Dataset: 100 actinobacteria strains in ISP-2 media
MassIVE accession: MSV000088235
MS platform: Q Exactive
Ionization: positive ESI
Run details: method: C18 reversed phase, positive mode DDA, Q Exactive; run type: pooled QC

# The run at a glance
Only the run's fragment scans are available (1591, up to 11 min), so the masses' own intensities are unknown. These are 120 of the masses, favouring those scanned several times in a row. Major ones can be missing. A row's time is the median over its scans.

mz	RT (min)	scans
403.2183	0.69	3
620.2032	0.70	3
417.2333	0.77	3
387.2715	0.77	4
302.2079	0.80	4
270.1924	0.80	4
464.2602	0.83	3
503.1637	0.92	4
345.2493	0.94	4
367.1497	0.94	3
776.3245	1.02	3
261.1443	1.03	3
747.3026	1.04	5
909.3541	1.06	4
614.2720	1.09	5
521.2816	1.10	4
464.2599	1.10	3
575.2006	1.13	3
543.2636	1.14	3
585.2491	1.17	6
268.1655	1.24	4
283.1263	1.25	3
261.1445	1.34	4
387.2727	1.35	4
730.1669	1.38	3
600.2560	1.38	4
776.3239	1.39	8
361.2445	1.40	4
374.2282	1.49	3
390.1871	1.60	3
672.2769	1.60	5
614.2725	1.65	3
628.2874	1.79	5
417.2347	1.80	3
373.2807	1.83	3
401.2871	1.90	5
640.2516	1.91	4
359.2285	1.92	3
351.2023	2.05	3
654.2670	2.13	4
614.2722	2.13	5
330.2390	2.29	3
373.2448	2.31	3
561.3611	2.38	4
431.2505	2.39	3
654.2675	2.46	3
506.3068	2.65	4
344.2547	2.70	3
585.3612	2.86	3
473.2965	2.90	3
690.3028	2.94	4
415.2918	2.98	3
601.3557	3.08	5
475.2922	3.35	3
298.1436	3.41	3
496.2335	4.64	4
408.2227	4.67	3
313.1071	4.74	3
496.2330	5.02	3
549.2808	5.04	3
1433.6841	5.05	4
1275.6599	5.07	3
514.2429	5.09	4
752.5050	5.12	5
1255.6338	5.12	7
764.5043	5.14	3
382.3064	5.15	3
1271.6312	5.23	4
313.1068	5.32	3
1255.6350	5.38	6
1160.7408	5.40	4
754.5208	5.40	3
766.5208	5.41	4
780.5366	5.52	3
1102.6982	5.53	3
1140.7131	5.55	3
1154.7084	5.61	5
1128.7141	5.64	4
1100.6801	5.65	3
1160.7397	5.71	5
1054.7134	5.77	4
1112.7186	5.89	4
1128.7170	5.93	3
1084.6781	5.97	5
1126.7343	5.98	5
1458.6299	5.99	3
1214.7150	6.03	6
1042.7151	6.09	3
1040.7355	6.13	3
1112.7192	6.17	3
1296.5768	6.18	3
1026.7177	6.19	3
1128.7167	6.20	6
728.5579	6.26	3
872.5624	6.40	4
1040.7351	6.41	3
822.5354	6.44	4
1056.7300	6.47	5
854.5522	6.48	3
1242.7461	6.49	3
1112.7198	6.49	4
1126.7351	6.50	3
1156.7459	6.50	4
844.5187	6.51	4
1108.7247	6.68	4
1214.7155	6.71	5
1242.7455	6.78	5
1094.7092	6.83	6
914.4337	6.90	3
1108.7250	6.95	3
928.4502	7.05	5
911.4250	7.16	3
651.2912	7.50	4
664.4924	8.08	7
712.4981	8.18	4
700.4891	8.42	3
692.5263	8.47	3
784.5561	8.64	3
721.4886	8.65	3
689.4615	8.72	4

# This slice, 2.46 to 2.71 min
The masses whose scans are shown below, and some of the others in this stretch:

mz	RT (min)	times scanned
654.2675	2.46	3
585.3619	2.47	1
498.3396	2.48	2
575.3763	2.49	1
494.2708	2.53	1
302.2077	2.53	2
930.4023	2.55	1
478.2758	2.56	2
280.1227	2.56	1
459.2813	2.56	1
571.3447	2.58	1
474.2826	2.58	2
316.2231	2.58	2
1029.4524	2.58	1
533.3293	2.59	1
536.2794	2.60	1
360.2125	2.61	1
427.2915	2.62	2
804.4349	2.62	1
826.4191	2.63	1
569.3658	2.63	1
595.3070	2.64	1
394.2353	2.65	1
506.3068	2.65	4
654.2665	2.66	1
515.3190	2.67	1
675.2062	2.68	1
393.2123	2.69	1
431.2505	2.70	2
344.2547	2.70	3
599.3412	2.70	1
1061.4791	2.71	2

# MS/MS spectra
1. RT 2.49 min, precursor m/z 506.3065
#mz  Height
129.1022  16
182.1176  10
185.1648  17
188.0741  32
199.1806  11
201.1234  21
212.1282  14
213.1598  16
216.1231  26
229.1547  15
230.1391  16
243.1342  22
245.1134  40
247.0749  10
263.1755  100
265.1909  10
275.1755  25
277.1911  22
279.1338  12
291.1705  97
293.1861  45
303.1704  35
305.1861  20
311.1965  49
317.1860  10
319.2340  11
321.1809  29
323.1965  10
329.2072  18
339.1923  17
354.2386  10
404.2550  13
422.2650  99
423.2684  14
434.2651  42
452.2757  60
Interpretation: Precursor loses 3 H2O to 452.2757. Fragments with one fitting formula: 129.1022 C6H13N2O+. No confident formula. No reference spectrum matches.

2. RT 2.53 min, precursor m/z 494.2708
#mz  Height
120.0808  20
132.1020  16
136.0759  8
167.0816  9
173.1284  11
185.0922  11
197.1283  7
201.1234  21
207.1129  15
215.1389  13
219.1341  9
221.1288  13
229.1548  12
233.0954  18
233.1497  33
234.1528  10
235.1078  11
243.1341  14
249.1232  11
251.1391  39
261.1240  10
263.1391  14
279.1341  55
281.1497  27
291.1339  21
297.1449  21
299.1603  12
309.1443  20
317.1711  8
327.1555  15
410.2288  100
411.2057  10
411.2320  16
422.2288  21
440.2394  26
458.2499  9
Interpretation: Precursor loses 3 H2O to 440.2394. Fragments with one fitting formula: 173.1284 C8H17N2O2+, 167.0816 C8H11N2O2+, 136.0759 C8H10NO+, 132.1020 C6H14NO2+, 120.0808 C8H10N+. Commonly read as 120.0808 (phenylalanine immonium), though other structures fit. No confident formula. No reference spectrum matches.

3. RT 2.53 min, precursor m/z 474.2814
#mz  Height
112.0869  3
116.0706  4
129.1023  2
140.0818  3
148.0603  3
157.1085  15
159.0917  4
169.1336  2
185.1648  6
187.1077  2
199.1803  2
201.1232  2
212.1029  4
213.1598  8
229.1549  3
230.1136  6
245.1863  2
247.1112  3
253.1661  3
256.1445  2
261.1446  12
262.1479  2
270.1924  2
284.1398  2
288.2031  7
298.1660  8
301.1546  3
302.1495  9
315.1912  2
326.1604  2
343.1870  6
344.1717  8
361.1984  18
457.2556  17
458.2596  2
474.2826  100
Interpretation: Precursor loses NH3 to 457.2556. Fragments with one fitting formula: 169.1336 C9H17N2O+, 159.0917 C10H11N2+, 157.1085 C6H13N4O+, 148.0603 C5H10NO4+, 140.0818 C6H10N3O+, 129.1023 C6H13N2O+, 116.0706 C5H10NO2+, 112.0869 C5H10N3+. Commonly read as 159.0917 (tryptophan immonium), though other structures fit. No confident formula. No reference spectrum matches.

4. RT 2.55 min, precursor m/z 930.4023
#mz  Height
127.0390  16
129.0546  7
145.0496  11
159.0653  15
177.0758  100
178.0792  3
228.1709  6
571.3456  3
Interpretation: Fragments with one fitting formula: 159.0653 C7H11O4+, 145.0496 C6H9O4+, 129.0546 C6H9O3+, 127.0390 C6H7O3+. No confident formula. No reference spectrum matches.

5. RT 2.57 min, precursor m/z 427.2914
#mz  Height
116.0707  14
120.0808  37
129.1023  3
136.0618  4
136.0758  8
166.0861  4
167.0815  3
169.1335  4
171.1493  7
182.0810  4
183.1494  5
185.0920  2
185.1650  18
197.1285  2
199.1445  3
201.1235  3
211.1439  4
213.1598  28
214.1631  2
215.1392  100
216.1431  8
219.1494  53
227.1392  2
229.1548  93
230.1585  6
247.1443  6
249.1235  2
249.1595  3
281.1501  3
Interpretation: C21H39N4O5+; most likely C21H38N4O5 as [M+H]+. No structure assigned.
Peak assignments: 229.1548 C11H21N2O3+; 219.1494 C13H19N2O+; 215.1392 C10H19N2O3+; 213.1598 C11H21N2O2+; 211.1439 C11H19N2O2+; 185.1650 C10H21N2O+; 183.1494 C10H19N2O+; 171.1493 C9H19N2O+; 169.1335 C9H17N2O+; 166.0861 C9H12NO2+; 136.0758 C8H10NO+; 120.0808 C8H10N+; 116.0707 C5H10NO2+
Chance of each structure for C21H38N4O5 [M+H]+: CCC(C)C(NC(=O)C(N)C(C)C)C(=O)N1CCCC1C(=O)NC(C(=O)O)C(C)C (in silico) (0.06); CC(C)CC(NC(=O)C(N)C(C)C)C(=O)N1CCCC1C(=O)NC(C(=O)O)C(C)C (0.06); something else (0.88)

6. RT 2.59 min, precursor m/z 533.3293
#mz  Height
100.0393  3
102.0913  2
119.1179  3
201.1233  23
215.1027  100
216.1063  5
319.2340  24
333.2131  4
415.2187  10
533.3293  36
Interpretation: C23H45N6O8+; most likely C23H44N6O8 as [M+H]+. No structure assigned. Class: Fatty Acyls.
Peak assignments: 533.3293 precursor; 415.2187 C18H31N4O7+; 333.2131 C14H29N4O5+; 319.2340 C14H31N4O4+; 215.1027 C9H15N2O4+; 201.1233 C9H17N2O3+

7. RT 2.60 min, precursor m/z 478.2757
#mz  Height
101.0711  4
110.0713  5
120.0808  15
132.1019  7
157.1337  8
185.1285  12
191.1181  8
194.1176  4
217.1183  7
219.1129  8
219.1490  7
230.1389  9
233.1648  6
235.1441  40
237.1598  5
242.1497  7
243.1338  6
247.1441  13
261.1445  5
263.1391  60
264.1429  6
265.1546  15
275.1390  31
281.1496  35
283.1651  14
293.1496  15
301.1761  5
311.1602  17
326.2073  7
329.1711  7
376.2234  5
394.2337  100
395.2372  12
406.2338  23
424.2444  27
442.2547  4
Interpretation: Precursor loses 3 H2O to 424.2444. Fragments with one fitting formula: 157.1337 C8H17N2O+, 132.1019 C6H14NO2+, 120.0808 C8H10N+, 110.0713 C5H8N3+. Commonly read as 120.0808 (phenylalanine immonium), though other structures fit. No confident formula. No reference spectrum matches.

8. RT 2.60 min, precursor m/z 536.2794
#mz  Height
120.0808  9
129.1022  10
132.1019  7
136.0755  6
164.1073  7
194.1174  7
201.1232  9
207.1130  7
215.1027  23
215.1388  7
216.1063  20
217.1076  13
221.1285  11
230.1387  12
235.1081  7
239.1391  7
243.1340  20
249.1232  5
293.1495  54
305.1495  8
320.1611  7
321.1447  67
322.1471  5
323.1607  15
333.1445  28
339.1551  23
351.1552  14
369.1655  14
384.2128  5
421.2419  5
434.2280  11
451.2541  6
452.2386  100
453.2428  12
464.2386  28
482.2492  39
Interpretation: Fragments with one fitting formula: 164.1073 C10H14NO+, 136.0755 C8H10NO+, 132.1019 C6H14NO2+, 129.1022 C6H13N2O+, 120.0808 C8H10N+. No confident formula. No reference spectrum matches.

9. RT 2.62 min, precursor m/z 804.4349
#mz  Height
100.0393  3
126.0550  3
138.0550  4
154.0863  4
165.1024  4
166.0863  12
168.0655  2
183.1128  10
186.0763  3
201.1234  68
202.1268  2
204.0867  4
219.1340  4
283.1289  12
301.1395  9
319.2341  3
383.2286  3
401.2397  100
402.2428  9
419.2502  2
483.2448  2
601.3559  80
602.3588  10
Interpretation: C35H62N7O14+; most likely C35H61N7O14 as [M+H]+. No structure assigned.
Peak assignments: 601.3559 C27H49N6O9+; 301.1395 C13H21N2O6+; 283.1289 C13H19N2O5+; 219.1340 C9H19N2O4+; 204.0867 C8H14NO5+; 201.1234 C9H17N2O3+; 183.1128 C9H15N2O2+; 166.0863 C9H12NO2+; 138.0550 C7H8NO2+
Chance of each structure for C35H61N7O14 [M+H]+: CC(=O)NC1C(ON2CCCCCNC(=O)CCC(=O)N(O)CCCCCNC(=O)CCC(=O)N(O)CCCCCNC(=O)CCC2=O)OC(CO)C(O)C1O (in silico) (0.12); something else (0.88)

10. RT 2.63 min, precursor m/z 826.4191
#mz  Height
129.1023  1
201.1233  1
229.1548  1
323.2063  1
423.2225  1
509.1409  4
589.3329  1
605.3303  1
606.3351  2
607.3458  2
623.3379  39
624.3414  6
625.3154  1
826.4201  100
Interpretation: Appears at about the same time as scan 9, and the two masses fit one molecule, C35H61N7O14, as [M+H]+ there and [M+Na]+ here. So this ion is probably C35H61N7NaO14+.
Peak assignments: 826.4201 precursor; 623.3379 C27H48N6NaO9+

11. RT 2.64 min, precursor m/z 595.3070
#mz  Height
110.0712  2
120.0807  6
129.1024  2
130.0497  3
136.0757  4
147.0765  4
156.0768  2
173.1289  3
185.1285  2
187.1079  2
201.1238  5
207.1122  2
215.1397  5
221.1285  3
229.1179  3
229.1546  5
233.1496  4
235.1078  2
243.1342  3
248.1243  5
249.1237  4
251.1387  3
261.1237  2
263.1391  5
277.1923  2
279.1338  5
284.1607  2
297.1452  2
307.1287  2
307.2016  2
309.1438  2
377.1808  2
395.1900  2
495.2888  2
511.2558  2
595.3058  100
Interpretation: Tentative composition C27H43N6O9+. This ion alone may not settle the call.
Peak assignments: 595.3058 precursor; 309.1438 C15H21N2O5+; 307.2016 C17H27N2O3+; 307.1287 C15H19N2O5+; 284.1607 C13H22N3O4+; 279.1338 C14H19N2O4+; 263.1391 C14H19N2O3+; 261.1237 C14H17N2O3+; 251.1387 C13H19N2O3+; 249.1237 C13H17N2O3+; 248.1243 C9H18N3O5+; 243.1342 C11H19N2O4+; 235.1078 C12H15N2O3+; 233.1496 C10H21N2O4+; 229.1546 C11H21N2O3+; 229.1179 C10H17N2O4+; 221.1285 C12H17N2O2+; 215.1397 C10H19N2O3+; 207.1122 C11H15N2O2+; 201.1238 C9H17N2O3+; 187.1079 C8H15N2O3+; 185.1285 C9H17N2O2+; 173.1289 C8H17N2O2+; 156.0768 C6H10N3O2+; 147.0765 C5H11N2O3+; 136.0757 C8H10NO+; 130.0497 C5H8NO3+; 129.1024 C6H13N2O+; 120.0807 C8H10N+; 110.0712 C5H8N3+

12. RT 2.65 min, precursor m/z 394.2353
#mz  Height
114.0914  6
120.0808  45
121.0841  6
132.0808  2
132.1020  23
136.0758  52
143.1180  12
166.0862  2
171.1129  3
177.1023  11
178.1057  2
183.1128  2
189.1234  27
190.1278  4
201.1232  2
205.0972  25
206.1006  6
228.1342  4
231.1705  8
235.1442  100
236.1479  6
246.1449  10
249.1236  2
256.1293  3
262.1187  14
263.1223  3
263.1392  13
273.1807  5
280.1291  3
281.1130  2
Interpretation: C20H32N3O5+; most likely C20H31N3O5 as [M+H]+. No structure assigned.
Peak assignments: 273.1807 C13H25N2O4+; 263.1392 C14H19N2O3+; 262.1187 C13H16N3O3+; 246.1449 C10H20N3O4+; 235.1442 C13H19N2O2+; 231.1705 C11H23N2O3+; 228.1342 C10H18N3O3+; 205.0972 C11H13N2O2+; 189.1234 C8H17N2O3+; 177.1023 C10H13N2O+; 143.1180 C7H15N2O+; 136.0758 C8H10NO+; 132.1020 C6H14NO2+; 120.0808 C8H10N+; 114.0914 C6H12NO+
Chance of each structure for C20H31N3O5 [M+H]+: Tyr-Val-Leu, CC(C)CC(NC(=O)C(NC(=O)C(N)Cc1ccc(O)cc1)C(C)C)C(=O)O (0.11); Tyr-Val-Ile, CCC(C)C(NC(=O)C(NC(=O)C(N)Cc1ccc(O)cc1)C(C)C)C(=O)O (0.07); something else (0.82)

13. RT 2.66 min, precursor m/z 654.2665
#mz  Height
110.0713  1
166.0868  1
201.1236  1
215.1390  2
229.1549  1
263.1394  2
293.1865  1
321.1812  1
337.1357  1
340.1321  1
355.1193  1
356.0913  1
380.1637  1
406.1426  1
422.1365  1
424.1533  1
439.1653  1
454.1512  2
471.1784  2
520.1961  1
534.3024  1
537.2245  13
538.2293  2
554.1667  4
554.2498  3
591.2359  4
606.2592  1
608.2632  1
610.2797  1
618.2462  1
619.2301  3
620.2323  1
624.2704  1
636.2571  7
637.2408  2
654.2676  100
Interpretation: Precursor loses NH3 to 637.2408, H2O to 636.2571, H2O + NH3 to 619.2301, 2 H2O to 618.2462. Fragments with one fitting formula: 166.0868 C9H12NO2+, 110.0713 C5H8N3+. Tentative formulas, best first: C33H40N3O11+ 0.48; C34H44N3O6S2+ 0.18; C34H36N7O7+ 0.15. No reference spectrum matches.

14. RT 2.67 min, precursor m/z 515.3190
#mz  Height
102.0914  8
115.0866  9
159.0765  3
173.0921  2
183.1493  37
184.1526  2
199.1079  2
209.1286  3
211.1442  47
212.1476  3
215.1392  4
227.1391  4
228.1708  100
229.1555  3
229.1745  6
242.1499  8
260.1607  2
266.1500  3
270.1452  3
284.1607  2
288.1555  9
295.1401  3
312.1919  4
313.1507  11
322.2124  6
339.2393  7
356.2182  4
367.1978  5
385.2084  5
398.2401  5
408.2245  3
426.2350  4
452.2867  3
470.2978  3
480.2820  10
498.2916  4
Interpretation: C23H43N6O7+; most likely C23H42N6O7 as [M+H]+. No structure assigned. Class: Polypeptides.
Peak assignments: 480.2820 C23H38N5O6+; 398.2401 C18H32N5O5+; 385.2084 C17H29N4O6+; 367.1978 C17H27N4O5+; 356.2182 C17H30N3O5+; 339.2393 C17H31N4O3+; 322.2124 C17H28N3O3+; 313.1507 C13H21N4O5+; 288.1555 C12H22N3O5+; 242.1499 C11H20N3O3+; 228.1708 C11H22N3O2+; 227.1391 C11H19N2O3+; 211.1442 C11H19N2O2+; 183.1493 C10H19N2O+; 115.0866 C5H11N2O+; 102.0914 C5H12NO+

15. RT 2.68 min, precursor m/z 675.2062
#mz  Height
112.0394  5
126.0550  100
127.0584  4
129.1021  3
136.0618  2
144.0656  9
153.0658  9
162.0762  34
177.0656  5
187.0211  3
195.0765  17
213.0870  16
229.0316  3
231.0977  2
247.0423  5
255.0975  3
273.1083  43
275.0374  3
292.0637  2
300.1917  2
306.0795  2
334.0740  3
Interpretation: Fragments with one fitting formula: 162.0762 C6H12NO4+, 153.0658 C7H9N2O2+, 144.0656 C6H10NO3+, 126.0550 C6H8NO2+. No confident formula. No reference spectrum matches.

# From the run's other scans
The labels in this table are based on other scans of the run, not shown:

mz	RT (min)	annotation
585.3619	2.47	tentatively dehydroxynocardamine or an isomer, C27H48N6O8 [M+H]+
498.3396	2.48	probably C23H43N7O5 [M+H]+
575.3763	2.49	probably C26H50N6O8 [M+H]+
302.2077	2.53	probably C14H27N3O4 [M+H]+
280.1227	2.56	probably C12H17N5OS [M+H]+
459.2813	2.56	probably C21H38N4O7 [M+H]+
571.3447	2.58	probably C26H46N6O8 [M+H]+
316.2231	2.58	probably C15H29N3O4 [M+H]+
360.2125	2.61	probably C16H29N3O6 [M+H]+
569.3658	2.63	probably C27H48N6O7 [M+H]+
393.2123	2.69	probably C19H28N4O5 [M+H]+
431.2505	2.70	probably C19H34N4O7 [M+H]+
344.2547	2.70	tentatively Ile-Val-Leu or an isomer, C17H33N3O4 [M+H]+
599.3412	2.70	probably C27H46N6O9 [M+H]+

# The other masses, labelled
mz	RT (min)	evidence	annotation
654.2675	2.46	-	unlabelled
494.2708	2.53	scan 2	unlabelled
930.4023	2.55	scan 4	unlabelled
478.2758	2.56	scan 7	unlabelled
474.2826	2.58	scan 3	unlabelled
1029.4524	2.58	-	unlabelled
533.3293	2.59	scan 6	probably C23H44N6O8 [M+H]+
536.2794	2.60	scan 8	unlabelled
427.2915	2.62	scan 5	probably C21H38N4O5 [M+H]+
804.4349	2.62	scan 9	probably C35H61N7O14 [M+H]+
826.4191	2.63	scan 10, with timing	probably [M+Na]+ of the molecule that gives 804.4349 (C35H61N7O14)
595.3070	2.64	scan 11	tentatively C27H43N6O9+
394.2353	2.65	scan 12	probably C20H31N3O5 [M+H]+
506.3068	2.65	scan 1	unlabelled
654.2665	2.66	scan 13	unlabelled
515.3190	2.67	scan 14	probably C23H42N6O7 [M+H]+
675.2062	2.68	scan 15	unlabelled
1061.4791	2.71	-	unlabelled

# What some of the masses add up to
- At 2.62 min, 2 masses probably come from one molecule, C35H61N7O14: 804.4349 [M+H]+ and 826.4191 [M+Na]+.